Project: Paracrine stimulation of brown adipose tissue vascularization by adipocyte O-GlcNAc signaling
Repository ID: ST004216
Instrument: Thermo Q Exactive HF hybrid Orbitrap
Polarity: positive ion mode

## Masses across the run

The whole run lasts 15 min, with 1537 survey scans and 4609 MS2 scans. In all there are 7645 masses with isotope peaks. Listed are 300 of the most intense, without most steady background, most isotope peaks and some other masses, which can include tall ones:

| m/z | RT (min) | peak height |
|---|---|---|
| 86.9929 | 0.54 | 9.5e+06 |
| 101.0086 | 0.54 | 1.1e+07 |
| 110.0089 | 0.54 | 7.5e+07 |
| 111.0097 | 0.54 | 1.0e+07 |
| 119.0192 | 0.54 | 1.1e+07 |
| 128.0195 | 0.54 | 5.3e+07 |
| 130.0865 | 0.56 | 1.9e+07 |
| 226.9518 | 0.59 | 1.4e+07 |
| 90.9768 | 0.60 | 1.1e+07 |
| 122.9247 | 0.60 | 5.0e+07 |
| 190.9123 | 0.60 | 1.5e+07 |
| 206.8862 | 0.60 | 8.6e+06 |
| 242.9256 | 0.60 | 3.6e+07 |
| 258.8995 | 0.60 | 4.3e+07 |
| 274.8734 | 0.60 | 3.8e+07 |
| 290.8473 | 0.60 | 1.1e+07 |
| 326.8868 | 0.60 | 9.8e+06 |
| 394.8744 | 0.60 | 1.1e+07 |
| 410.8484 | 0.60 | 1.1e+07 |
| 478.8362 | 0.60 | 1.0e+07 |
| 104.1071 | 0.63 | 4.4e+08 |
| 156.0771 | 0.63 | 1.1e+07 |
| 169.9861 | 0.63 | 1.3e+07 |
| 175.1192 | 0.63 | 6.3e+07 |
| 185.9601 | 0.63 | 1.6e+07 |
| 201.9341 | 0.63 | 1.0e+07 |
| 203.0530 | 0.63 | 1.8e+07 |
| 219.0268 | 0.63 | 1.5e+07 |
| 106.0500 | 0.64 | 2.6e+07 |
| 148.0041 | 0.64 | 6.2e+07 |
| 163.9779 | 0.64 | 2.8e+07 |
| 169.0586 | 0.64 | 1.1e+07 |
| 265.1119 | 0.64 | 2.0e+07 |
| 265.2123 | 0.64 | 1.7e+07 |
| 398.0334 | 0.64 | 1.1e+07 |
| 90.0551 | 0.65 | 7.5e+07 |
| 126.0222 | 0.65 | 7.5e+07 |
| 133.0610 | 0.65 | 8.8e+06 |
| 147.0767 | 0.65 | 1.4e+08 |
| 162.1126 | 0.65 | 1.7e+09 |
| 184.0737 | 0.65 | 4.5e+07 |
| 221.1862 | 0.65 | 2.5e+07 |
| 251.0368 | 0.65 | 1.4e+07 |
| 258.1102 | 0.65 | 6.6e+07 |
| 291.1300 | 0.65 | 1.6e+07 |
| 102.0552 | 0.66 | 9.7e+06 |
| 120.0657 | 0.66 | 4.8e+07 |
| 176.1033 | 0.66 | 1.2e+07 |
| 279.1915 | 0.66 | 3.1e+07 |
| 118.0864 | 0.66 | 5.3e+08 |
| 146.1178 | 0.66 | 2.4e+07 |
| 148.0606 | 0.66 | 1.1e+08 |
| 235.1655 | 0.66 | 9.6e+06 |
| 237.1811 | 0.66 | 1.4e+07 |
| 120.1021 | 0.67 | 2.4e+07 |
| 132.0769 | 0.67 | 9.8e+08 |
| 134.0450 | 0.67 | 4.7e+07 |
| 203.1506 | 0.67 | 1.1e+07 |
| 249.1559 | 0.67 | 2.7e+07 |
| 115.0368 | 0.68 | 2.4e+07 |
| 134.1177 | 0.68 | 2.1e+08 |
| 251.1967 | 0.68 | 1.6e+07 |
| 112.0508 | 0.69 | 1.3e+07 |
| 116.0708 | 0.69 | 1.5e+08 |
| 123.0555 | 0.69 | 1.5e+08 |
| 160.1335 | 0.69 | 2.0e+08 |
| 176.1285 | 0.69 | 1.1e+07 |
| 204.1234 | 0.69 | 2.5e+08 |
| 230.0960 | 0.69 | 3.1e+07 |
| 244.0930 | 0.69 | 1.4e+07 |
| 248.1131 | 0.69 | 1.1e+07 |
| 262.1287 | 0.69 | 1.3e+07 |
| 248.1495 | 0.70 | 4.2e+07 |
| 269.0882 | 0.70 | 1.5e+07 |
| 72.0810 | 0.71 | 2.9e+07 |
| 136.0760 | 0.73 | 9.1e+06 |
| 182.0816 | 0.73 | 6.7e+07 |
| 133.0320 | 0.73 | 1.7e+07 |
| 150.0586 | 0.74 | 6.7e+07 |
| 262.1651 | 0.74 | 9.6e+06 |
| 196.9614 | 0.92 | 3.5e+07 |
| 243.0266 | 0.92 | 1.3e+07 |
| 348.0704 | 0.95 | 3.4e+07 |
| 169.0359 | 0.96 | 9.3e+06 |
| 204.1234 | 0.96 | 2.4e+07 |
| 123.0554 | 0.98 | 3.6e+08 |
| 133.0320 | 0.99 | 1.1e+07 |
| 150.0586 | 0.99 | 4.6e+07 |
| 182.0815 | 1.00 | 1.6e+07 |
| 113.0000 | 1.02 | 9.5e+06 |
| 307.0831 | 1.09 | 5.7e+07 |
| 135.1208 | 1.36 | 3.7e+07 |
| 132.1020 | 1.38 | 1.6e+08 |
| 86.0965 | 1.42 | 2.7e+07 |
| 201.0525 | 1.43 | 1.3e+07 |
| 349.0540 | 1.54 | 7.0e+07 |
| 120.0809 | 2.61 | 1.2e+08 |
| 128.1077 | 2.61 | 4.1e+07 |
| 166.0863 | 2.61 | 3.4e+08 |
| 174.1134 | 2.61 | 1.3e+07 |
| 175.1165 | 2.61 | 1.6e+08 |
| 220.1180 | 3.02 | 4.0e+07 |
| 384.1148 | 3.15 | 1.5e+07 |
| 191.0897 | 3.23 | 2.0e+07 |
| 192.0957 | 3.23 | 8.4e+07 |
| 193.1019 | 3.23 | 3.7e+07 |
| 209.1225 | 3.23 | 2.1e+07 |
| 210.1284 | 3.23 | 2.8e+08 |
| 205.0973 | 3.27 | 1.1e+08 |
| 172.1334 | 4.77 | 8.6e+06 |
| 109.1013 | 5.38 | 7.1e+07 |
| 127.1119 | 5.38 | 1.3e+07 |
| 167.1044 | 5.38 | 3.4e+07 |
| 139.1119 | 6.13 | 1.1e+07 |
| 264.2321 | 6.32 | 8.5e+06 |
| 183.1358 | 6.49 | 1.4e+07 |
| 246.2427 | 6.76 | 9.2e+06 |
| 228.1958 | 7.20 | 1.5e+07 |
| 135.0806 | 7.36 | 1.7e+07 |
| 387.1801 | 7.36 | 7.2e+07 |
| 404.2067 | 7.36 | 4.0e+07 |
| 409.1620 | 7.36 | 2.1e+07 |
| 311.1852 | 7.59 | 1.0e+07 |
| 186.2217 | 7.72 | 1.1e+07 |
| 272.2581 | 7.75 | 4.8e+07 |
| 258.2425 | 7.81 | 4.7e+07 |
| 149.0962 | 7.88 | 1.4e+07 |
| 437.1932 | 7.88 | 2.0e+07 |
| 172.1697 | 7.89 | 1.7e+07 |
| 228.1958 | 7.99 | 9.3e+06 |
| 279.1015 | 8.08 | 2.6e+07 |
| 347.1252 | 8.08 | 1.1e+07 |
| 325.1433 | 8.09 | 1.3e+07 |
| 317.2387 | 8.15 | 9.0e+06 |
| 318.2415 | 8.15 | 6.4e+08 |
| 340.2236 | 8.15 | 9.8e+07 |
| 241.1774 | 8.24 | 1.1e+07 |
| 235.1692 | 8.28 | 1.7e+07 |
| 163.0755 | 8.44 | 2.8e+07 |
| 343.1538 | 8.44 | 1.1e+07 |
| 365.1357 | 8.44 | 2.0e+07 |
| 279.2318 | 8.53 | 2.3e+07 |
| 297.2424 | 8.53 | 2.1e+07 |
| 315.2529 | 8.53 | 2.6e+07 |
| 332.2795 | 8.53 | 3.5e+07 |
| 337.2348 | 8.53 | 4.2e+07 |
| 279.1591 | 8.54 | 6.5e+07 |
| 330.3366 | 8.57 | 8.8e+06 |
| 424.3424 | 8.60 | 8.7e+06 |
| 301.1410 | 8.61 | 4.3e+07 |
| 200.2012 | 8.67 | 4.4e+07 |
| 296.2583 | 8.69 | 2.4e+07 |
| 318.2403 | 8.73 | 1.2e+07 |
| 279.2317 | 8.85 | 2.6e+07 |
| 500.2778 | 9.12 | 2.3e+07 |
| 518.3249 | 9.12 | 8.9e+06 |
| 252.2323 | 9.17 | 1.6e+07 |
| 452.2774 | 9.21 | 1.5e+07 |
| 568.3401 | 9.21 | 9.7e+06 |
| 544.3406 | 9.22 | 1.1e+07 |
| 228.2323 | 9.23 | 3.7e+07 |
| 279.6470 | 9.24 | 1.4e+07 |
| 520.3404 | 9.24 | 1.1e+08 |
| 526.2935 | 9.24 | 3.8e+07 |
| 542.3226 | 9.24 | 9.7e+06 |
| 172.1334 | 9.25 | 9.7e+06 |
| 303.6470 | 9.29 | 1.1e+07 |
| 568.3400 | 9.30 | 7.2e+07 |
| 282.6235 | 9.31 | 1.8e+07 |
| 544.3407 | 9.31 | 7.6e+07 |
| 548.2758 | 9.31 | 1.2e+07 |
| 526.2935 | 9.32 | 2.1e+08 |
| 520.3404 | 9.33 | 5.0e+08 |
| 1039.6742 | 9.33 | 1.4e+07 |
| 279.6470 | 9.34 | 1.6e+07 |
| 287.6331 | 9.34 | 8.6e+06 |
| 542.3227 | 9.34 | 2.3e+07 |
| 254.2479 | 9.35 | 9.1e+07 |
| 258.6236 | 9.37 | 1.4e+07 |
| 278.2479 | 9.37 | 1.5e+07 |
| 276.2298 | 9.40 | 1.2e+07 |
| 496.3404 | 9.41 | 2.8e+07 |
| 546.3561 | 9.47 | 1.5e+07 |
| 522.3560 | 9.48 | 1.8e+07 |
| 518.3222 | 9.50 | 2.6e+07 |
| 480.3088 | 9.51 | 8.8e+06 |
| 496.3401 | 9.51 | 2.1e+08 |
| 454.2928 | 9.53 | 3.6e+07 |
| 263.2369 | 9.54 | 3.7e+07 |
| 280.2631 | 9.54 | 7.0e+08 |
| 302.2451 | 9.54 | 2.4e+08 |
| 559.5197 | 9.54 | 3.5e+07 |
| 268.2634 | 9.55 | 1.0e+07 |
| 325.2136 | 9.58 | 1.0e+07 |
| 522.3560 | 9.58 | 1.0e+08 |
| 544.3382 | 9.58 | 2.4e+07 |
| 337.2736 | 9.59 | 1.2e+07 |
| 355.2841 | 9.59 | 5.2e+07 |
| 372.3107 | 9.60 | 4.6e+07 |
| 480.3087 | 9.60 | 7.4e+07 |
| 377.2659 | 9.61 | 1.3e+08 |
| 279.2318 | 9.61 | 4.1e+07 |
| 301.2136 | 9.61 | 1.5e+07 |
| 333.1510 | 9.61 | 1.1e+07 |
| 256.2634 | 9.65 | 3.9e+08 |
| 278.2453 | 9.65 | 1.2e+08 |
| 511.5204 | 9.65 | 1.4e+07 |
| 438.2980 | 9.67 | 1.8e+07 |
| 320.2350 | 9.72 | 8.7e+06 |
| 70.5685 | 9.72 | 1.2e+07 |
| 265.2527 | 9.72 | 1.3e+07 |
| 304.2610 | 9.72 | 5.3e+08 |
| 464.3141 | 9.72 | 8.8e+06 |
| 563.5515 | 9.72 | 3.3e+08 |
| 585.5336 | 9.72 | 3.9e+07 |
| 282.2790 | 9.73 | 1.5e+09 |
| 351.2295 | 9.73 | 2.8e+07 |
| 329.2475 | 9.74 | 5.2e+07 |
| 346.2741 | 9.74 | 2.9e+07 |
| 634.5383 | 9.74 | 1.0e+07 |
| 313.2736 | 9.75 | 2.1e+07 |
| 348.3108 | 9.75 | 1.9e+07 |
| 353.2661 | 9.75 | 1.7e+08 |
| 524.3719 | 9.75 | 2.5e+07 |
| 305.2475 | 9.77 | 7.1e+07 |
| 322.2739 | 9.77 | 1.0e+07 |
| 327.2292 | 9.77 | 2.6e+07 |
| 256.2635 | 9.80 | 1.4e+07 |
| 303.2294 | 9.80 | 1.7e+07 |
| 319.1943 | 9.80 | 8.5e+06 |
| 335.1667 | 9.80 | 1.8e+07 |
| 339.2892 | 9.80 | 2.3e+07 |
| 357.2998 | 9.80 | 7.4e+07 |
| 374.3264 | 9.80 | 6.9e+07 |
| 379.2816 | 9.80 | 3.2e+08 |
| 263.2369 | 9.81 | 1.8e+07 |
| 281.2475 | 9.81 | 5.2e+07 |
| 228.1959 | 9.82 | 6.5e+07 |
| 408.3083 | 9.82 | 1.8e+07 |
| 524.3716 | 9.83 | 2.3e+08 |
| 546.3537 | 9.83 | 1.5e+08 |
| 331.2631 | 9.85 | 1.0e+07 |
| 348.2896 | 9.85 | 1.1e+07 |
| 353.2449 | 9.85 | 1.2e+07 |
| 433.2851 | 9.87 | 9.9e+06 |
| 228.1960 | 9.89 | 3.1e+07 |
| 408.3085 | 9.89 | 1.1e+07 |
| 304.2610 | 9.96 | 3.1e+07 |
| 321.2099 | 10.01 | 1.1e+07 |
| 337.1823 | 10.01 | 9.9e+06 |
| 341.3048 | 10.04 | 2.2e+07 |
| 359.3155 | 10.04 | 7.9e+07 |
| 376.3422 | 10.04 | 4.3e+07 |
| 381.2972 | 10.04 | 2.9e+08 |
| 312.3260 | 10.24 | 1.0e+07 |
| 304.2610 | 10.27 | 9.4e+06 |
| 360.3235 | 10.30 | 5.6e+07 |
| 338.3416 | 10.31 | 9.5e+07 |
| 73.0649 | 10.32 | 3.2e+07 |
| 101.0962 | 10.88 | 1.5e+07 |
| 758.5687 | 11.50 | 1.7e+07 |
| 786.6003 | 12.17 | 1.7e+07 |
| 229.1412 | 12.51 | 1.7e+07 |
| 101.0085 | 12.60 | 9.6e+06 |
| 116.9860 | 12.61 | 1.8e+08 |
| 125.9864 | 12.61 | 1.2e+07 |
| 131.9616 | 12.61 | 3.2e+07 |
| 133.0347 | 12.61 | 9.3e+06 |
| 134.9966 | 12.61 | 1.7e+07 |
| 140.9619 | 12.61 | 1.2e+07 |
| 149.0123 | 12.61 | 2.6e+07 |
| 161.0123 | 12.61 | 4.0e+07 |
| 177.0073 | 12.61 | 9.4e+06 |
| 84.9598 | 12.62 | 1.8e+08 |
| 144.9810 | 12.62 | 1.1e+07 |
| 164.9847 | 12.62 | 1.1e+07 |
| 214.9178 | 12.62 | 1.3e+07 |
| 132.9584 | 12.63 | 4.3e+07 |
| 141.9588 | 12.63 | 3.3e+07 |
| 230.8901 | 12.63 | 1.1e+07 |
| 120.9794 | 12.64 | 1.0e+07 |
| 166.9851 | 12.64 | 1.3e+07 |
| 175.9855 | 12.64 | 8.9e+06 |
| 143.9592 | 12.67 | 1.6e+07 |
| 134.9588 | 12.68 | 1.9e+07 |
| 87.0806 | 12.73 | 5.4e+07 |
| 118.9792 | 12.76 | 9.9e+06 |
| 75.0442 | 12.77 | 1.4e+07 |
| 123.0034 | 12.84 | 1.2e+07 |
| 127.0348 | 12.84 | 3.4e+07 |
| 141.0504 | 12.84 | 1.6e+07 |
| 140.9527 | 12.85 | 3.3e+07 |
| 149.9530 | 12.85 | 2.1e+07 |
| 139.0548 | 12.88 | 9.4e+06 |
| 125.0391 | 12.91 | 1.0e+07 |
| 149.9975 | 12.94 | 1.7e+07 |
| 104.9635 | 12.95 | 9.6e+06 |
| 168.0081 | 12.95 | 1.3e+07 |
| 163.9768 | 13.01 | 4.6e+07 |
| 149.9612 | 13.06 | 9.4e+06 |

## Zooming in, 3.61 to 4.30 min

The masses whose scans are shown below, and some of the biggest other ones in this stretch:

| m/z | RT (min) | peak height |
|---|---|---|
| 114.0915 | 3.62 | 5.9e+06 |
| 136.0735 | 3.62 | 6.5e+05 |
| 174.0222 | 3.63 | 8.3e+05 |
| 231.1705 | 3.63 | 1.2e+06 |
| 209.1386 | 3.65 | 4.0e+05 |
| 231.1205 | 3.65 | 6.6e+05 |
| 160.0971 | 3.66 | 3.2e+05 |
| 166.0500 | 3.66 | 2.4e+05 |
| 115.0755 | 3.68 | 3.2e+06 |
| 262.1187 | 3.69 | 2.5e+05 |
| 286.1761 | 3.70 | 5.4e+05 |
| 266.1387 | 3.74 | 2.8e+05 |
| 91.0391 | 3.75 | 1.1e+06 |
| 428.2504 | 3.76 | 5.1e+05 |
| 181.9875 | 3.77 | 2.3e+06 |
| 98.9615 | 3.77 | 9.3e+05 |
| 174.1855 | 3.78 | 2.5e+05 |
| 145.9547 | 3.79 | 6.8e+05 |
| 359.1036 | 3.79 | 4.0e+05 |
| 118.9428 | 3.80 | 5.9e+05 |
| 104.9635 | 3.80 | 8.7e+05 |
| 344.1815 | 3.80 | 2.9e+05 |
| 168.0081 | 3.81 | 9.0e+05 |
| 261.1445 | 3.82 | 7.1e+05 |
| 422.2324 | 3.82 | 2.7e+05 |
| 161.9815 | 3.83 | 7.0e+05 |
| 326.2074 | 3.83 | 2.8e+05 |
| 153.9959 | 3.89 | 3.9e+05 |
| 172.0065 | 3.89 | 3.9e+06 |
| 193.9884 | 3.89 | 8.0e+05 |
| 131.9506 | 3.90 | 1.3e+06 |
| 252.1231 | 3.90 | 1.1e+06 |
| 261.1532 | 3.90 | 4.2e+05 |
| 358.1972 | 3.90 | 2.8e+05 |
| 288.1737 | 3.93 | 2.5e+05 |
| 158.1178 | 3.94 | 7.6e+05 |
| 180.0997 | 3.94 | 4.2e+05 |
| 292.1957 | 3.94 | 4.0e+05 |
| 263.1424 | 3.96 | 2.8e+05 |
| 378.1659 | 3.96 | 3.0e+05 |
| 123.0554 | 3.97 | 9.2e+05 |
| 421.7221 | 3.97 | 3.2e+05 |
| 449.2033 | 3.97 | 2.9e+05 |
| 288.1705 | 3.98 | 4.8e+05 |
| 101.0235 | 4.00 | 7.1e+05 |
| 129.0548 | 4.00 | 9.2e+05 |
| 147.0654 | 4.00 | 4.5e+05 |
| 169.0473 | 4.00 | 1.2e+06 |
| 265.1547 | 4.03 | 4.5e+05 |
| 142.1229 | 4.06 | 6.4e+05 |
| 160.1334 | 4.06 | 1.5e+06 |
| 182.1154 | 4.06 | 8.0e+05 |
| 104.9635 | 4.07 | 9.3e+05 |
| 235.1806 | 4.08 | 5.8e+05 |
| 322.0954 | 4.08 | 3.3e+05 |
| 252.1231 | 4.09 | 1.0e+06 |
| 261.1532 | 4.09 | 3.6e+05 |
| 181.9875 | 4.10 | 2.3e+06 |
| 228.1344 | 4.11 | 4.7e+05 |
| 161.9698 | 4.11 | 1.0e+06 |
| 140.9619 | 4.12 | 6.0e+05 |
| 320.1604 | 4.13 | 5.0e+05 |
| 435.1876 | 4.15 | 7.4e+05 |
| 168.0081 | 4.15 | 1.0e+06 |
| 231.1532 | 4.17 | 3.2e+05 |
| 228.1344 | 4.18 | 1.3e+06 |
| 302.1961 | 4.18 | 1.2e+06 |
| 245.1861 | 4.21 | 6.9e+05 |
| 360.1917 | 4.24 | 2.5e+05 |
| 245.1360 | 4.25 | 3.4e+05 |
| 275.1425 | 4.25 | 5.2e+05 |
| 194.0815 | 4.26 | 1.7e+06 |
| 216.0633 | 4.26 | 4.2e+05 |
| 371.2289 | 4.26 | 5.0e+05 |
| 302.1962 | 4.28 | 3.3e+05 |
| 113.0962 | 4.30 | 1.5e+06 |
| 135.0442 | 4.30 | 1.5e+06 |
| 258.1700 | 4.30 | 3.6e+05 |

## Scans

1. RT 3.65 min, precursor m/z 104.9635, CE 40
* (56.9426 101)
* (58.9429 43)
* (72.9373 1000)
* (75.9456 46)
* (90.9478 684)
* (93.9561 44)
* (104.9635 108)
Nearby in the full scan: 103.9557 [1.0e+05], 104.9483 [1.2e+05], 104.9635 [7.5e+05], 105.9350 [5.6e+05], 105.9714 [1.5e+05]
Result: Likely inorganic or metal-containing ion. Estimated probability 0.80.

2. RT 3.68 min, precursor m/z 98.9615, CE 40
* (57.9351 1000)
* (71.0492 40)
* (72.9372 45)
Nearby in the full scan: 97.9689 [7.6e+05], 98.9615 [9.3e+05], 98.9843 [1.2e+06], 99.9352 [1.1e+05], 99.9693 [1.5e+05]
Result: Likely inorganic or metal-containing ion. Estimated probability 0.80. The spectrum may be mixed.

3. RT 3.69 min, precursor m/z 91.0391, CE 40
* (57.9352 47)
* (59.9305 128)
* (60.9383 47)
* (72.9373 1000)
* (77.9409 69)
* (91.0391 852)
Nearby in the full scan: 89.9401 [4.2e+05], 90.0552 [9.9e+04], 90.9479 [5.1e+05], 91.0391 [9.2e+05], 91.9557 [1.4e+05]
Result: Ion C3H7O3+, likely [M+H]+ of C3H6O3; structure open.

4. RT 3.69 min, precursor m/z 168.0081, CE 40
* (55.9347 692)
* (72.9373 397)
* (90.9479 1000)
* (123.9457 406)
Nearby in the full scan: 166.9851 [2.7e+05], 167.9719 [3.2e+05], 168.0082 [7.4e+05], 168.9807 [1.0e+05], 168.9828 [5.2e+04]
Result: Likely inorganic or metal-containing ion. Estimated probability 0.80.

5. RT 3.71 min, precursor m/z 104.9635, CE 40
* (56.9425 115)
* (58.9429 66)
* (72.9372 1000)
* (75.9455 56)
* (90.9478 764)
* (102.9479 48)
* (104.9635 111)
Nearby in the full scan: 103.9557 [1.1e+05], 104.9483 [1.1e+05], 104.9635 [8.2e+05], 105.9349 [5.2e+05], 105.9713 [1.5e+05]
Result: Likely inorganic or metal-containing ion. Estimated probability 0.80.

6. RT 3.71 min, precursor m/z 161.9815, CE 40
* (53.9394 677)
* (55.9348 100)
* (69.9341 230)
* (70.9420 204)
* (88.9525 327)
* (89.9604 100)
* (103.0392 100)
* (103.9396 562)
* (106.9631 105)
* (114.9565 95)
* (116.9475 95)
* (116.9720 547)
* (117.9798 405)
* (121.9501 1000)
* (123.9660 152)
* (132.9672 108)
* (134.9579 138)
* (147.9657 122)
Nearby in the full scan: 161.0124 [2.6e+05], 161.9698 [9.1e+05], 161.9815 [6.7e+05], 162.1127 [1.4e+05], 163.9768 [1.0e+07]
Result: Likely inorganic or metal-containing ion. Estimated probability 0.80. The spectrum may be mixed.

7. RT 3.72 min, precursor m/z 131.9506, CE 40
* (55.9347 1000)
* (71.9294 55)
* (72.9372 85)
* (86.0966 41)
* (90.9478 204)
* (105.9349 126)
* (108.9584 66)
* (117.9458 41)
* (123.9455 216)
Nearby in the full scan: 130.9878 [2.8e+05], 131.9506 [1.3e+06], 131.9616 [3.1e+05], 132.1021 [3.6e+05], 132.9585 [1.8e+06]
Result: Likely inorganic or metal-containing ion. Estimated probability 0.80.

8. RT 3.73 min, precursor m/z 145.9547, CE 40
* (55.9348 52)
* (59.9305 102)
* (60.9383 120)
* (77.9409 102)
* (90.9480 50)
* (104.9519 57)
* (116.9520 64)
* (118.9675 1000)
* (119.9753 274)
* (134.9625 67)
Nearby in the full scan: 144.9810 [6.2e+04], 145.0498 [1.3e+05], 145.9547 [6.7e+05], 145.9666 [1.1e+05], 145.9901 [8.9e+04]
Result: Likely inorganic or metal-containing ion. Estimated probability 0.80.

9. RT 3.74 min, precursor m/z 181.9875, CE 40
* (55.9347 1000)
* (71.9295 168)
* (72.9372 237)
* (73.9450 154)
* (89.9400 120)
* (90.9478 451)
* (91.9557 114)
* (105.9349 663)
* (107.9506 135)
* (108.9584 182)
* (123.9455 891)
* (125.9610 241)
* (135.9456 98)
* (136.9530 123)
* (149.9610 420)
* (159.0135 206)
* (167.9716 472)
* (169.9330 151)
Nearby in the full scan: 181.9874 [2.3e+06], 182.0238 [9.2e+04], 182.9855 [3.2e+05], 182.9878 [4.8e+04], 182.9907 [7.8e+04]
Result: Likely inorganic or metal-containing ion. Estimated probability 0.80.

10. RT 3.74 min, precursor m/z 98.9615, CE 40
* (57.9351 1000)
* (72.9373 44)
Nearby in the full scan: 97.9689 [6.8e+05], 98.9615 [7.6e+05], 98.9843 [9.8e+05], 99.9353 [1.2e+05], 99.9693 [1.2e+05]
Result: Likely inorganic or metal-containing ion. Estimated probability 0.80. The spectrum may be mixed.

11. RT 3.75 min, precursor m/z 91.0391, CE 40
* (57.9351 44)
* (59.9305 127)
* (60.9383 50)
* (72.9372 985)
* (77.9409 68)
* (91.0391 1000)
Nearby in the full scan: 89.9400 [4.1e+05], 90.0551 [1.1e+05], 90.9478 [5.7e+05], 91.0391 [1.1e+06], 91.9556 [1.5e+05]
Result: Ion C3H7O3+, likely [M+H]+ of C3H6O3; structure open.

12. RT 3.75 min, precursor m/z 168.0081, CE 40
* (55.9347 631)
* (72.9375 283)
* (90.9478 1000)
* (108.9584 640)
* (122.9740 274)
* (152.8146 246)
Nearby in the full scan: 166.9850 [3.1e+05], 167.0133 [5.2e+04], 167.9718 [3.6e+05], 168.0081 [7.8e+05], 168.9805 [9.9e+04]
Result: Likely inorganic or metal-containing ion. Estimated probability 0.80.

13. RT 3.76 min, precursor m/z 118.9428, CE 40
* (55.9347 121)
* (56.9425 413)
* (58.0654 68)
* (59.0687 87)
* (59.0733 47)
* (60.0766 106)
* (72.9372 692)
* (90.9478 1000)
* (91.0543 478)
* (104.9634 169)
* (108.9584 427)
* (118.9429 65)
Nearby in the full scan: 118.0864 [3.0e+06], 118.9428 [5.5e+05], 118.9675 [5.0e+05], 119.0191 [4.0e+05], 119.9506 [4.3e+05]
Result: Likely inorganic or metal-containing ion. Estimated probability 0.80. The spectrum may be mixed.

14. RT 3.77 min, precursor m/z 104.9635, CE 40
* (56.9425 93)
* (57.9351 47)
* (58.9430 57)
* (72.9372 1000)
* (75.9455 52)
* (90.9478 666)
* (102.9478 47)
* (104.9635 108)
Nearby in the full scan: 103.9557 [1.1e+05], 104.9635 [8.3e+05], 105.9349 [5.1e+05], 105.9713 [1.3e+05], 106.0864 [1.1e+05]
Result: Likely inorganic or metal-containing ion. Estimated probability 0.80.

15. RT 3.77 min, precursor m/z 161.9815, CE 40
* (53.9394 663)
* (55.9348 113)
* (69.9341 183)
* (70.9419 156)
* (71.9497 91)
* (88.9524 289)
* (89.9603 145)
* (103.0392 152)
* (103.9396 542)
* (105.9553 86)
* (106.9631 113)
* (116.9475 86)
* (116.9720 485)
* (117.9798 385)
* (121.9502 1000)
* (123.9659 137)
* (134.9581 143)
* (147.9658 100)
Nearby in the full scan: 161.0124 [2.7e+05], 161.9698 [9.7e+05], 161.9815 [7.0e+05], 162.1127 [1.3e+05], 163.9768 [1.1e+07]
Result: Likely inorganic or metal-containing ion. Estimated probability 0.80. The spectrum may be mixed.

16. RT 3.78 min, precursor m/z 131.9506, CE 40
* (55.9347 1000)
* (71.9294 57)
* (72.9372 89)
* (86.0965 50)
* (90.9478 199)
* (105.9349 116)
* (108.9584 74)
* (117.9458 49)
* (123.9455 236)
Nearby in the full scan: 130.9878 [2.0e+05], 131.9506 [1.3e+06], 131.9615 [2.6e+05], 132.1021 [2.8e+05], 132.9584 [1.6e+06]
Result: Likely inorganic or metal-containing ion. Estimated probability 0.80.

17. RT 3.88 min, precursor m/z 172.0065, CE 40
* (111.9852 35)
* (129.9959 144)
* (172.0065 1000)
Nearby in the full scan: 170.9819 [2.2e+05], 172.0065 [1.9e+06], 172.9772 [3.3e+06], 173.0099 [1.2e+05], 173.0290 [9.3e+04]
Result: Ion C6H6NO3S+, likely [M+H]+ of C6H5NO3S; structure open. Estimated probability 0.75.
Annotated peaks: 172.0065 C6H6NO3S+ precursor; 129.9959 C4H4NO2S+ (loss of C2H2O); 111.9852 C4H2NOS+ (loss of C2H4O2)

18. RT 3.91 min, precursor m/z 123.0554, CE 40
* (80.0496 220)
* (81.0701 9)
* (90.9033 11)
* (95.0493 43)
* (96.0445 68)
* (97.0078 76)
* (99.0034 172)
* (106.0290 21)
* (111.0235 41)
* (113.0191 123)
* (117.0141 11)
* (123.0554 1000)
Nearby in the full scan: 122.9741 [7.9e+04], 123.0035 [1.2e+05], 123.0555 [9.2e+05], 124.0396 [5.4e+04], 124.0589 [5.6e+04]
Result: [M+H]+ of C6H6N2O, probably Nicotinamide, NC(=O)c1cccnc1.

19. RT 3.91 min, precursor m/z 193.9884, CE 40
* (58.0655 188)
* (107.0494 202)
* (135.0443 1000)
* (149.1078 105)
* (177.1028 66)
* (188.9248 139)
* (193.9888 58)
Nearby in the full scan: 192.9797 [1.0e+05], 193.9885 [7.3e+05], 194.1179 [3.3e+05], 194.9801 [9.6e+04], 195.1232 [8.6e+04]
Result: Appears at about the same time as scan 17, and the two masses fit one molecule, C6H5NO3S, as [M+H]+ there and [M+Na]+ here. So this ion is probably C6H5NNaO3S+.

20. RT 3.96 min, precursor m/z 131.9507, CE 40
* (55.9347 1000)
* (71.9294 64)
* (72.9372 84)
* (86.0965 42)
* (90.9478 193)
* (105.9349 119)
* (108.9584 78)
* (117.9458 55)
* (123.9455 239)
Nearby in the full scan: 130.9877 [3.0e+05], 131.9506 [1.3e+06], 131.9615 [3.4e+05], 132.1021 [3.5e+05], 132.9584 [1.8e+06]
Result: Likely inorganic or metal-containing ion. Estimated probability 0.80.

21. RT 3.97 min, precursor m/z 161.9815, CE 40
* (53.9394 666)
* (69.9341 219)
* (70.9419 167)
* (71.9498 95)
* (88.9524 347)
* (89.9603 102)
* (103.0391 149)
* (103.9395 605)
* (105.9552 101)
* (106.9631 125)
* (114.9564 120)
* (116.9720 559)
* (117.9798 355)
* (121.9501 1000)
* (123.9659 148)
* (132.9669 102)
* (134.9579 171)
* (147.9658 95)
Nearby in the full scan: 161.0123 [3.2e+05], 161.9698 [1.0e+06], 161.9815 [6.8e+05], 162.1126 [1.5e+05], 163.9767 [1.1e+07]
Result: Likely inorganic or metal-containing ion. Estimated probability 0.80. The spectrum may be mixed.

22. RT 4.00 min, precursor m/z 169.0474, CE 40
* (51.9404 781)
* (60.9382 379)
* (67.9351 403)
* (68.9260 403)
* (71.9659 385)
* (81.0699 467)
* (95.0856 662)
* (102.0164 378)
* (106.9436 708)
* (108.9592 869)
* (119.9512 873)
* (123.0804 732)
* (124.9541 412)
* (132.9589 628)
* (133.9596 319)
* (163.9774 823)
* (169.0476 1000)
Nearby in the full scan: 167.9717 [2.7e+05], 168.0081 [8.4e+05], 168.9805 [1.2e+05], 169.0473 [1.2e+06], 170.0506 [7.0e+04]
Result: Tentative composition C6H10NaO4+. This ion alone may not settle the call. Much of the strong signal is not assigned to this ion.

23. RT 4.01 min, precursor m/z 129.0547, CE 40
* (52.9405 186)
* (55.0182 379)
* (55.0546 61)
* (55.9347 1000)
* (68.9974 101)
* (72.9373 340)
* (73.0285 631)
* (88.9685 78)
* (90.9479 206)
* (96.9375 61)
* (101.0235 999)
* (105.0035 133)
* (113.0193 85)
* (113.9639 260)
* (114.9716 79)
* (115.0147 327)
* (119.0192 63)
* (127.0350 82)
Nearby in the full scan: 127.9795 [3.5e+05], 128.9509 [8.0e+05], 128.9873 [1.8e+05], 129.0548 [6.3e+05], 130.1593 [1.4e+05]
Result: Tentative composition C6H9O3+. This ion alone may not settle the call. The spectrum may be mixed.

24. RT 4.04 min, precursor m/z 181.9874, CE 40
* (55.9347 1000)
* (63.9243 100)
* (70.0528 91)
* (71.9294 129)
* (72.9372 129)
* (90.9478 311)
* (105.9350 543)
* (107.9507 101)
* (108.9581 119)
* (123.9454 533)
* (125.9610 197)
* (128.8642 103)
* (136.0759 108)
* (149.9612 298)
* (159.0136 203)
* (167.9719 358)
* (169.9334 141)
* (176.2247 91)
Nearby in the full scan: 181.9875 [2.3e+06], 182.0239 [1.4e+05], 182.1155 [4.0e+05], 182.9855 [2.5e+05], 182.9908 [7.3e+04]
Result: Likely inorganic or metal-containing ion. Estimated probability 0.80.

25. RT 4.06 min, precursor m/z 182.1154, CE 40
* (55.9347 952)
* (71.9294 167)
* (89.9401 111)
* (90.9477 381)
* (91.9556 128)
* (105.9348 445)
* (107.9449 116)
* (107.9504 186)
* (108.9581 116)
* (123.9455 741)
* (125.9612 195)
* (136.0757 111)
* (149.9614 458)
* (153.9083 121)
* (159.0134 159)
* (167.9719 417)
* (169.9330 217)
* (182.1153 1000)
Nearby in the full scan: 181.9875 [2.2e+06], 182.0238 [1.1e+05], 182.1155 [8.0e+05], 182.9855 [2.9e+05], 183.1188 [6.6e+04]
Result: Ion formula C8H17NNaO2+; adduct and structure open. This ion alone may not settle the call. Much of the strong signal is not assigned to this ion. The spectrum may be mixed.

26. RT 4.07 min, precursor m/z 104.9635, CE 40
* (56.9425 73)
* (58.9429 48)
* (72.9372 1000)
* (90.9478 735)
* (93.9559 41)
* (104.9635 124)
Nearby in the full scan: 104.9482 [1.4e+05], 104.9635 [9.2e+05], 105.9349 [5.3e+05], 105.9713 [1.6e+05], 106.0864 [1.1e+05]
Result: Likely inorganic or metal-containing ion. Estimated probability 0.80.

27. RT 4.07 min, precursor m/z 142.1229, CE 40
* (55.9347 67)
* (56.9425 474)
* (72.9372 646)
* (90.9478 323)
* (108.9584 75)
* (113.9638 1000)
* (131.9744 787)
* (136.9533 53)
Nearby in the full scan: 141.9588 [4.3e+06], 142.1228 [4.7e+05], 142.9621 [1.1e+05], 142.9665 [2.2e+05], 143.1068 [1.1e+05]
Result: Likely inorganic or metal-containing ion. Estimated probability 0.80. The spectrum may be mixed.

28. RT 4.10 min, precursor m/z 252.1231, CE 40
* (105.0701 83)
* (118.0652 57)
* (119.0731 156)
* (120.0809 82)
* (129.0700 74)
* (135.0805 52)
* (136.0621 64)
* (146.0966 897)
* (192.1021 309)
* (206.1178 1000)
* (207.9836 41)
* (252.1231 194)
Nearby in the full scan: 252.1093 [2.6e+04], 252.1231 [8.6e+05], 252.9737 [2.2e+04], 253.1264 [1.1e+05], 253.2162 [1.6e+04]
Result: Ion C13H18NO4+, likely [M+H]+ of C13H17NO4; structure open. Estimated probability 0.99. Class: Carboxylic acids and derivatives.
Annotated peaks: 252.1231 C13H18NO4+ precursor; 206.1178 C12H16NO2+ (loss of CH2O2); 192.1021 C11H14NO2+ (loss of C2H4O2); 146.0966 C10H12N+ (loss of C3H6O4); 135.0805 C9H11O+ (loss of C4H7NO3); 129.0700 C10H9+ (loss of C3H9NO4); 120.0809 C8H10N+ (loss of C5H8O4); 119.0731 C8H9N+•; 118.0652 C8H8N+ (loss of C5H10O4); 105.0701 C8H9+ (loss of C5H9NO4)
Candidates for C13H17NO4 [M+H]+, with the chance of each: COC(=O)C(C)NC(Cc1ccccc1)C(=O)O (in silico) (10%); 1-methyl hydrogen 3-phenyl-2(s),2'(s)-iminodipropionate, COC(=O)C(Cc1ccccc1)NC(C)C(=O)O (8%); CC(CC(=O)O)NC(Cc1ccccc1)C(=O)O (in silico) (4%); something else (78%)

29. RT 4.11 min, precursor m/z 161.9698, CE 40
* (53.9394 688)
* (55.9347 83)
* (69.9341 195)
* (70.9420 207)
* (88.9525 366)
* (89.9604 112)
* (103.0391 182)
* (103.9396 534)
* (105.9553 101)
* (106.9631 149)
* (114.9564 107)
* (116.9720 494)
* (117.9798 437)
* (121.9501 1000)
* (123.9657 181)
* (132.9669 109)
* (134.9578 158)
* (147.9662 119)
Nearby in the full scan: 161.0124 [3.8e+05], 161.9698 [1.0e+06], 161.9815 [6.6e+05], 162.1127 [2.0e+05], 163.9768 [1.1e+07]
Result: Likely inorganic or metal-containing ion. Estimated probability 0.80.

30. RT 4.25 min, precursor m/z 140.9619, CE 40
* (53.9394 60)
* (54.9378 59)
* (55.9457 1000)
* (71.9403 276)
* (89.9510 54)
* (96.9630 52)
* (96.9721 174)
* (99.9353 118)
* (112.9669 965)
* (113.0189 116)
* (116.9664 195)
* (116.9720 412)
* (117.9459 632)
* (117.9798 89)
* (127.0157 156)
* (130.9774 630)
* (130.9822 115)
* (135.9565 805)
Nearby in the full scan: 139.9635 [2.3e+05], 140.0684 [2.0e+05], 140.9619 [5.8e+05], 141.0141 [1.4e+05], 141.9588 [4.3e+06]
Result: Likely inorganic or metal-containing ion. Estimated probability 0.80.

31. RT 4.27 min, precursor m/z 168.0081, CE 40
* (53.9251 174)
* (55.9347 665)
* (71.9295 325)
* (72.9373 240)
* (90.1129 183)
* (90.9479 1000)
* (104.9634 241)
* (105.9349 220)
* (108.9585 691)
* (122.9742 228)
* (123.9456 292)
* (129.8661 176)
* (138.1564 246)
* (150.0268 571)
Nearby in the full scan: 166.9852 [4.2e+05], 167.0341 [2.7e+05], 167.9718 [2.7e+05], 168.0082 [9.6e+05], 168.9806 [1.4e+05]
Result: Likely inorganic or metal-containing ion. Estimated probability 0.80.

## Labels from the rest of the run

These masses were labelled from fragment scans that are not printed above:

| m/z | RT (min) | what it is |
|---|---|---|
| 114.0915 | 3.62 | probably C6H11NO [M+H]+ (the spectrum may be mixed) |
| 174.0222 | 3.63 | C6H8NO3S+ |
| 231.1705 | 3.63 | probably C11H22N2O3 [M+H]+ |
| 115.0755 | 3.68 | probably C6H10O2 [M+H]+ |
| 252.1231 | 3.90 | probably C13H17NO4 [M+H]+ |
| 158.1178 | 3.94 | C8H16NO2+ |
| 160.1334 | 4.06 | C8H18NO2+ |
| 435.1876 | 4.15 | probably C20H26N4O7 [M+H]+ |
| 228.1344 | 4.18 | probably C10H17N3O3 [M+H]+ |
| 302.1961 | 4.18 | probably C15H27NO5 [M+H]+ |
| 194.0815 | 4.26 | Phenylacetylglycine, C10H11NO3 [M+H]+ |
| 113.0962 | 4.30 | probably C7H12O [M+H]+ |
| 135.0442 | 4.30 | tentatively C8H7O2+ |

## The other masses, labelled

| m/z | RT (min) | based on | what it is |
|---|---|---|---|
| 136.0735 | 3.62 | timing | probably [M+Na]+ of the molecule that gives 114.0915 (C6H11NO) |
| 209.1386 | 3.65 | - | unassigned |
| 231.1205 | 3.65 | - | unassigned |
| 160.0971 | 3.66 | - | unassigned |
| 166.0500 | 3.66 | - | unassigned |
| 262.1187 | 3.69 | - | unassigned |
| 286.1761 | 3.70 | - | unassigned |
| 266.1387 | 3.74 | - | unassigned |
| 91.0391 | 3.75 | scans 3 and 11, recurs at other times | probably C3H6O3 [M+H]+ (perhaps background, or a peak's tail) |
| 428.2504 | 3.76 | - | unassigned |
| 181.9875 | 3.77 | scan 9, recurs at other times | probably an inorganic or metal-containing ion (perhaps background, or a peak's tail) |
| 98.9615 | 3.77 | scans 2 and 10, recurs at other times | probably an inorganic or metal-containing ion (perhaps background, or a peak's tail) |
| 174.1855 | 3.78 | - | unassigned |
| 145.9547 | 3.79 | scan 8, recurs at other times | probably an inorganic or metal-containing ion (perhaps background, or a peak's tail) |
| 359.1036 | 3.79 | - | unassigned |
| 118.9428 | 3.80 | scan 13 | probably an inorganic or metal-containing ion |
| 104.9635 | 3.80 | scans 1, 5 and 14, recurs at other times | probably an inorganic or metal-containing ion (perhaps background, or a peak's tail) |
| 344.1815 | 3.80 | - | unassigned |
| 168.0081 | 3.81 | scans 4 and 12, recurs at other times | probably an inorganic or metal-containing ion (perhaps background, or a peak's tail) |
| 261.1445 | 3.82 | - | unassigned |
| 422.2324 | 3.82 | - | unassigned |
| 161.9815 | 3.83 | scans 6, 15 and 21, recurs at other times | probably an inorganic or metal-containing ion (perhaps background, or a peak's tail) |
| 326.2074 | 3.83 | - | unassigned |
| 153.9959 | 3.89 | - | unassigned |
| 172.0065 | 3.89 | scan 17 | probably C6H5NO3S [M+H]+ |
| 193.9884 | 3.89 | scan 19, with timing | probably [M+Na]+ of the molecule that gives 172.0065 (C6H5NO3S) |
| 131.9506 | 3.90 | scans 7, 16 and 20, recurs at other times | probably an inorganic or metal-containing ion (perhaps background, or a peak's tail) |
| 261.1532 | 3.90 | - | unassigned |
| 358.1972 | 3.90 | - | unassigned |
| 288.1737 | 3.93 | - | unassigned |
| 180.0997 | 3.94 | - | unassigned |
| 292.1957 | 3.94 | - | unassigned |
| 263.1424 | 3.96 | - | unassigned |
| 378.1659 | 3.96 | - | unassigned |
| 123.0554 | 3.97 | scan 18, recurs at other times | likely Nicotinamide, C6H6N2O [M+H]+ (perhaps background, or a peak's tail) |
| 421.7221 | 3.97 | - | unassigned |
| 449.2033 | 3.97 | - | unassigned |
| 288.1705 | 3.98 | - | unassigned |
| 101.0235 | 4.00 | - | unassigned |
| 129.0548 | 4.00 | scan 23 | tentatively C6H9O3+ (the spectrum may be mixed) |
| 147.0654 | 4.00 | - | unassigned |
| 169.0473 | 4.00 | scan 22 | tentatively C6H10NaO4+ (the spectrum may be mixed) |
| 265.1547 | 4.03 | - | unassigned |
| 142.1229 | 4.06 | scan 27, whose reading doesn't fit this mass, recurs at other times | unassigned (perhaps background, or a peak's tail) |
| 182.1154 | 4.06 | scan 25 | probably C8H17NNaO2+ (the spectrum may be mixed) |
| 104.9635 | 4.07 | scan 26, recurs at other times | probably an inorganic or metal-containing ion (perhaps background, or a peak's tail) |
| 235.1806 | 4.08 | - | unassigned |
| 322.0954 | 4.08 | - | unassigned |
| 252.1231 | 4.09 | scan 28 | probably C13H17NO4 [M+H]+ |
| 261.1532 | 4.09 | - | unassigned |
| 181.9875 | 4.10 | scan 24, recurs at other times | probably an inorganic or metal-containing ion (perhaps background, or a peak's tail) |
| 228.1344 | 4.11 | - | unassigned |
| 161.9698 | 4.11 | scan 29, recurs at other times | probably an inorganic or metal-containing ion (perhaps background, or a peak's tail) |
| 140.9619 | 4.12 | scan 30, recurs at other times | probably an inorganic or metal-containing ion (perhaps background, or a peak's tail) |
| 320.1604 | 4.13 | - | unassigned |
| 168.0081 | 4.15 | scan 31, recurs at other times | probably an inorganic or metal-containing ion (perhaps background, or a peak's tail) |
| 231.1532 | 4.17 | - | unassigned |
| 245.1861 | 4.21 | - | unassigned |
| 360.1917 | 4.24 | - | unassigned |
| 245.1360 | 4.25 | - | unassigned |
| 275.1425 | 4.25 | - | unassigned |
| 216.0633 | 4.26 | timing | probably [M+Na]+ of the molecule that gives 194.0815 (Phenylacetylglycine) |
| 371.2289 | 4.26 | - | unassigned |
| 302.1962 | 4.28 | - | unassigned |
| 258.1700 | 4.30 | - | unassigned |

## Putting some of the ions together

- At 3.62 min, 2 masses probably come from one molecule, C6H11NO: 114.0915 [M+H]+ and 136.0735 [M+Na]+.
- At 3.89 min, 2 masses probably come from one molecule, C6H5NO3S: 172.0065 [M+H]+ and 193.9884 [M+Na]+.
- At 4.26 min, 2 masses probably come from one molecule, Phenylacetylglycine (C10H11NO3): 194.0815 [M+H]+ and 216.0633 [M+Na]+.